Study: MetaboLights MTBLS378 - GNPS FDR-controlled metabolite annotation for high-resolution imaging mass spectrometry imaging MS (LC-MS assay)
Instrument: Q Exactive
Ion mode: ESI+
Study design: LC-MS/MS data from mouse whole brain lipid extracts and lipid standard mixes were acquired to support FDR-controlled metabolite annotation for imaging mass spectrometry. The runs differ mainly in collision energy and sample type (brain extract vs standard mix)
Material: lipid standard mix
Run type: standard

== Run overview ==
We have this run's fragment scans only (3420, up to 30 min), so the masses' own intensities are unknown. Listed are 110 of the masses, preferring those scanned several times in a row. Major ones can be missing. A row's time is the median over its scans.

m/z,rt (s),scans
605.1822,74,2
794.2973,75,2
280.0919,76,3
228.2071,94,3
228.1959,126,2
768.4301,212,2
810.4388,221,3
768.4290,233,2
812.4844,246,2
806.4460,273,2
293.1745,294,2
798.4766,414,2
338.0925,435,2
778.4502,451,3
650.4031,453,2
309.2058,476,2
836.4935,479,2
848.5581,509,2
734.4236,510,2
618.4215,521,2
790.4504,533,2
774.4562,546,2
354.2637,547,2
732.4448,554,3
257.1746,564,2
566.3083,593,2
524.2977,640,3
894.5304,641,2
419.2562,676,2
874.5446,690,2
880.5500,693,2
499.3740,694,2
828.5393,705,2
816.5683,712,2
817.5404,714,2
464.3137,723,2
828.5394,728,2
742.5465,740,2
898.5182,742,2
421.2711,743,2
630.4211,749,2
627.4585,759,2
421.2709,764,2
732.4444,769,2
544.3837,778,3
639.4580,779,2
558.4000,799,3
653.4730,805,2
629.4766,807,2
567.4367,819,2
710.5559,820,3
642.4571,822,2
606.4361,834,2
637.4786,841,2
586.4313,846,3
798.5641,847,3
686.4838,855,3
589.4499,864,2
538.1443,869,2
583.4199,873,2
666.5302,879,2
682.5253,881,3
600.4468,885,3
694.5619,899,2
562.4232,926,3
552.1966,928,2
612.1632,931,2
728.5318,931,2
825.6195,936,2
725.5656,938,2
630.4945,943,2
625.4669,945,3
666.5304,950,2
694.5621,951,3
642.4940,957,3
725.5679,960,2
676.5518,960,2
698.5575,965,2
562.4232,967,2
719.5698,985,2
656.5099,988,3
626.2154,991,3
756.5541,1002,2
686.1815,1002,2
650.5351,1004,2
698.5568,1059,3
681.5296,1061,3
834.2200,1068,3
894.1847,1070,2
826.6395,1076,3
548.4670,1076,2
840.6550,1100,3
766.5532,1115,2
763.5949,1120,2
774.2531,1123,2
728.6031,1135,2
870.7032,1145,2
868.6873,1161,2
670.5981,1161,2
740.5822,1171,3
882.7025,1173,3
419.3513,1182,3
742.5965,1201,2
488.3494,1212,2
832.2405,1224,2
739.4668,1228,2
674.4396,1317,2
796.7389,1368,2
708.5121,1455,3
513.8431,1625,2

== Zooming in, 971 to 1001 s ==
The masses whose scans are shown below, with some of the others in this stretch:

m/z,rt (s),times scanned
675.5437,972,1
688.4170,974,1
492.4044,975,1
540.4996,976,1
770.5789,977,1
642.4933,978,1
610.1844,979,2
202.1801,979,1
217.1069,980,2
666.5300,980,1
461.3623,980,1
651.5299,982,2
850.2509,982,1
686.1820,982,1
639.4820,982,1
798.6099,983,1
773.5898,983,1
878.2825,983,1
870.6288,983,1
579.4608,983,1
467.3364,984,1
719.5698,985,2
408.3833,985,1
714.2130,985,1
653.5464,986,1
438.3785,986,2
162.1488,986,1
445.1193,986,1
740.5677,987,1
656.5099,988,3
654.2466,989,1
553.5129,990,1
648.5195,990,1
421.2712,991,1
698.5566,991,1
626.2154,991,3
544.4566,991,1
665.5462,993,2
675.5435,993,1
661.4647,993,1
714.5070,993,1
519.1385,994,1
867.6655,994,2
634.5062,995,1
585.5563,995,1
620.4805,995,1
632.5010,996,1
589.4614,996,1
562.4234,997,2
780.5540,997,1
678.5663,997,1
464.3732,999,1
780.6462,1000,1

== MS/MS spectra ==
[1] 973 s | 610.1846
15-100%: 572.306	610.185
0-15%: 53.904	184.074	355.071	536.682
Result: Likely siloxane background ion. A better scan would help confirm this.

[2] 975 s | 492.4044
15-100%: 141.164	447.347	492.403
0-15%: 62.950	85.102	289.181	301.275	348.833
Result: Small ions: 141.164 C10H21+, 85.102 C6H13+.

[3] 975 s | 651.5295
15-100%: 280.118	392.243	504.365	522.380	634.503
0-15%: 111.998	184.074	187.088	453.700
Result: Tentative composition C43H69O4+. What was isolated is the M+2 isotope of that ion.

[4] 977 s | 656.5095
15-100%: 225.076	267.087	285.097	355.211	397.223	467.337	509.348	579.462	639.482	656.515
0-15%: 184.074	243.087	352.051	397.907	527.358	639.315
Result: Tentative composition C37H70NO8+. A better scan would help confirm this.
Fragment ions:
- 656.515 C37H70NO8+ precursor
- 639.482 C37H67O8+ loss of NH3
- 579.462 C35H63O6+ loss of C2H7NO2
- 527.358 C29H51O8+ loss of C8H19N
- 467.337 C27H47O6+ loss of C10H23NO2
- 355.211 C19H31O6+
- 285.097 C13H17O7+
- 267.087 C13H15O6+
- 243.087 C11H15O6+
- 225.076 C11H13O5+

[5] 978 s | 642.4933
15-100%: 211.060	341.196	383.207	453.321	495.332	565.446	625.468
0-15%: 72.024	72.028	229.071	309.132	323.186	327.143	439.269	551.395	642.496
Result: Tentative composition C36H68NO8+. A better scan would help confirm this.
Fragment ions:
- 642.496 C36H68NO8+ precursor
- 625.468 C36H65O8+ loss of NH3
- 565.446 C34H61O6+ loss of C2H7NO2
- 453.321 C26H45O6+ loss of C10H23NO2
- 341.196 C18H29O6+
- 327.143 C16H23O7+
- 323.186 C18H27O5+
- 229.071 C10H13O6+
- 211.060 C10H11O5+

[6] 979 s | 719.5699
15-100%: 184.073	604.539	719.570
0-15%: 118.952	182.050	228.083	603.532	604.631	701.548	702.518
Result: Likely formula C39H79N2O7P ([M+H]+, ion C39H80N2O7P+). A better scan would help confirm this.

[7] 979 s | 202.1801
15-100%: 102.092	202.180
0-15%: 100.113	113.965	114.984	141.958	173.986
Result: The ion is C11H24NO2+.
Possible structures (probability):
- Cyclohexyl isovalerate, CC(C)CC(=O)OC1CCCCC1 as [M+NH4]+ (0.18)
- 4-Hydroxy-1-(2-hydroxyethyl)-2,2,6,6-tetramethylpiperidine, CC1(C)CC(O)CC(C)(C)N1CCO as [M+H]+ (0.04)
- 2-Hexenyl 2-methylbutyrate, CCCC=CCOC(=O)C(C)CC as [M+NH4]+ (0.03)
- something else (0.75)
Fragment ions:
- 202.180 C11H24NO2+ precursor
- 102.092 C5H12NO+ loss of C6H12O
- 100.113 C6H14N+ loss of C5H10O2

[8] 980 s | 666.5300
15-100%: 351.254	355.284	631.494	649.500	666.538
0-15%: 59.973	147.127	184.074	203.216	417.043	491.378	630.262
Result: Tentative composition C34H72N3O9+.

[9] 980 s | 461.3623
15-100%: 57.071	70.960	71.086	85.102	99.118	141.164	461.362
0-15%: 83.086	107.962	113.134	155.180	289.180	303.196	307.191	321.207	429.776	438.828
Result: Tentative composition C29H49O4+. A better scan would help confirm this.
Possible structures for C29H48O4 [M+H]+ (probability):
- CC(C)CCCCCCCCOC(=O)c1ccccc1C(=O)OCCCCCCCC(C)C (0.12)
- 1-O-decyl 2-O-undecyl benzene-1,2-dicarboxylate, CCCCCCCCCCCOC(=O)c1ccccc1C(=O)OCCCCCCCCCC (0.06)
- CC(C)CCCCCCCCCCOC(=O)c1ccccc1C(=O)OCCCCCC(C)C (0.03)
- 1-O-decyl 2-O-(9-methyldecyl) benzene-1,2-dicarboxylate, CCCCCCCCCCOC(=O)c1ccccc1C(=O)OCCCCCCCCC(C)C (0.03)
- something else (0.76)
Fragment ions:
- 461.362 C29H49O4+ precursor
- 321.207 C19H29O4+ loss of C10H20
- 307.191 C18H27O4+ loss of C11H22
- 303.196 C19H27O3+ loss of C10H22O
- 289.180 C18H25O3+ loss of C11H24O
- 155.180 C11H23+
- 141.164 C10H21+
- 113.134 C8H17+
- 99.118 C7H15+
- 85.102 C6H13+
- 83.086 C6H11+
- 71.086 C5H11+
- 57.071 C4H9+

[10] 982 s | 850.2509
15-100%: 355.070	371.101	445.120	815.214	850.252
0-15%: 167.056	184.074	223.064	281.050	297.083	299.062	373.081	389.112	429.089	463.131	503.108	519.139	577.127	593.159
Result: Likely siloxane background ion.

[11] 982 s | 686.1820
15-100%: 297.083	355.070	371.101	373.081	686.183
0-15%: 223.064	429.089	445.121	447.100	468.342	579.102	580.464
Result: Likely siloxane background ion.

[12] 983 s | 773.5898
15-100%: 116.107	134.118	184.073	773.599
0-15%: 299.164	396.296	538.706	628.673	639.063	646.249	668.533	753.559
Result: Small ions: 134.118 C6H16NO2+, 116.107 C6H14NO+.

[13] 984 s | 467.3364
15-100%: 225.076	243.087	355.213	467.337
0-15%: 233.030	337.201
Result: Tentative composition C25H48NaO6+.

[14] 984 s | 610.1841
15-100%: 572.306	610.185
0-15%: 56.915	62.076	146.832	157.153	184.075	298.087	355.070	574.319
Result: Likely siloxane background ion. A better scan would help confirm this.

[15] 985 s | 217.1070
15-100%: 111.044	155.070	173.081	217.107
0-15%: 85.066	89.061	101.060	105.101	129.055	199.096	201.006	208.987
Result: Tentative composition C10H17O5+. A better scan would help confirm this.
Possible structures for C10H16O5 [M+H]+ (probability):
- Lactone G (AA-DEG), O=C1CCCCC(=O)OCCOCCO1 (0.45)
- something else (0.55)
Fragment ions:
- 217.107 C10H17O5+ precursor
- 199.096 C10H15O4+ loss of H2O
- 173.081 C8H13O4+ loss of C2H4O
- 155.070 C8H11O3+ loss of C2H6O2
- 129.055 C6H9O3+ loss of C4H8O2
- 111.044 C6H7O2+ loss of C4H10O3

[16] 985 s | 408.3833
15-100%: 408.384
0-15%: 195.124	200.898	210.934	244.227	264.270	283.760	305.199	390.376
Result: Tentative composition C26H50NO2+. A better scan would help confirm this.

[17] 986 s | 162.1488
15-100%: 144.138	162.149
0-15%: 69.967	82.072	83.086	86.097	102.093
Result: The ion is C8H20NO2+.
Fragment ions:
- 162.149 C8H20NO2+ precursor
- 144.138 C8H18NO+ loss of H2O
- 86.097 C5H12N+ loss of C3H8O2
- 83.086 C6H11+

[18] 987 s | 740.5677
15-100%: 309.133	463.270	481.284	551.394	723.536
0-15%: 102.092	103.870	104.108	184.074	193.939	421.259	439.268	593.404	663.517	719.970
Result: Small ions: 104.108 C5H14NO+, 102.092 C5H12NO+.

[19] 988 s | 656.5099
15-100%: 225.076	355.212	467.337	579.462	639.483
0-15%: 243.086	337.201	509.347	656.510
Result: Tentative composition C37H70NO8+. A better scan would help confirm this.
Fragment ions:
- 656.510 C37H70NO8+ precursor
- 639.483 C37H67O8+ loss of NH3
- 579.462 C35H63O6+ loss of C2H7NO2
- 467.337 C27H47O6+ loss of C10H23NO2
- 355.212 C19H31O6+
- 337.201 C19H29O5+
- 243.086 C11H15O6+
- 225.076 C11H13O5+

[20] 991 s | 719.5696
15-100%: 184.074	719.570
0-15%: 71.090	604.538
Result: Tentative composition C39H80N2O7P+. A better scan would help confirm this.

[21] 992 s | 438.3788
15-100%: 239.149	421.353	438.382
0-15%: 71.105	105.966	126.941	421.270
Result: Tentative composition C23H52NO6+. A better scan would help confirm this.
Possible structures for C23H48O6 [M+NH4]+ (probability):
- 2-[2-[2-[2-(2-tridecoxyethoxy)ethoxy]ethoxy]ethoxy]ethanol, CCCCCCCCCCCCCOCCOCCOCCOCCOCCO (0.08)
- CCCCCCCCCCCC(C)OCCOCCOCCOCCOCCO (in silico) (0.03)
- something else (0.89)
Fragment ions:
- 438.382 C23H52NO6+ precursor
- 421.353 C23H49O6+ loss of NH3
- 239.149 C10H23O6+ loss of C13H29N

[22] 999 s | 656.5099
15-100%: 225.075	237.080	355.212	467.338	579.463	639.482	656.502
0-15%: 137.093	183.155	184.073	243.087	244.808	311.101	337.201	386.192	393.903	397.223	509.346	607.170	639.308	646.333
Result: Tentative composition C37H70NO8+. A better scan would help confirm this.
Fragment ions:
- 639.482 C37H67O8+ loss of NH3
- 579.463 C35H63O6+ loss of C2H7NO2
- 467.338 C27H47O6+ loss of C10H23NO2
- 355.212 C19H31O6+
- 337.201 C19H29O5+
- 243.087 C11H15O6+
- 225.075 C11H13O5+

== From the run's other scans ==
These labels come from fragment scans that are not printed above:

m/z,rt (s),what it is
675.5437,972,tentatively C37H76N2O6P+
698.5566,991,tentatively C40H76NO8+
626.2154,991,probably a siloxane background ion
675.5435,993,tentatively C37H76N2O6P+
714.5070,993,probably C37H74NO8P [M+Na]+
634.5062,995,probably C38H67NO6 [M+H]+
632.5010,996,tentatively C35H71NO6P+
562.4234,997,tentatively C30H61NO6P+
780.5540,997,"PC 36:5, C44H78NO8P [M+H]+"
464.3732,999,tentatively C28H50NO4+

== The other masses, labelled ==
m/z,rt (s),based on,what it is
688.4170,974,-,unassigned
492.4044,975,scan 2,unassigned
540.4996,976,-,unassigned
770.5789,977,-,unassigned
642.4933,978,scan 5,tentatively C36H68NO8+
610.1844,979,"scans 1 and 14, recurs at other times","probably a siloxane background ion (perhaps background, or a peak's tail)"
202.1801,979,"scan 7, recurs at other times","C11H24NO2+ (perhaps background, or a peak's tail)"
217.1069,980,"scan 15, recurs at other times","tentatively C10H17O5+ (perhaps background, or a peak's tail)"
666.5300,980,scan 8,tentatively C34H72N3O9+
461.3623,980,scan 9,tentatively C29H49O4+
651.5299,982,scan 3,perhaps an isotope peak of C43H69O4+
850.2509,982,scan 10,probably a siloxane background ion
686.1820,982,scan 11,probably a siloxane background ion
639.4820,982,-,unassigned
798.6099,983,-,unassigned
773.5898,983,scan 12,unassigned
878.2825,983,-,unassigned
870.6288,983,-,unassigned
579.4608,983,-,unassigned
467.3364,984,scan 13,tentatively C25H48NaO6+
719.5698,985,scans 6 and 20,probably C39H79N2O7P [M+H]+
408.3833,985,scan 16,tentatively C26H50NO2+
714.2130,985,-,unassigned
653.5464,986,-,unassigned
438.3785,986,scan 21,tentatively C23H52NO6+
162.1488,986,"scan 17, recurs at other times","C8H20NO2+ (perhaps background, or a peak's tail)"
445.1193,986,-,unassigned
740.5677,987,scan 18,unassigned
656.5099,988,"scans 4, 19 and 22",tentatively C37H70NO8+
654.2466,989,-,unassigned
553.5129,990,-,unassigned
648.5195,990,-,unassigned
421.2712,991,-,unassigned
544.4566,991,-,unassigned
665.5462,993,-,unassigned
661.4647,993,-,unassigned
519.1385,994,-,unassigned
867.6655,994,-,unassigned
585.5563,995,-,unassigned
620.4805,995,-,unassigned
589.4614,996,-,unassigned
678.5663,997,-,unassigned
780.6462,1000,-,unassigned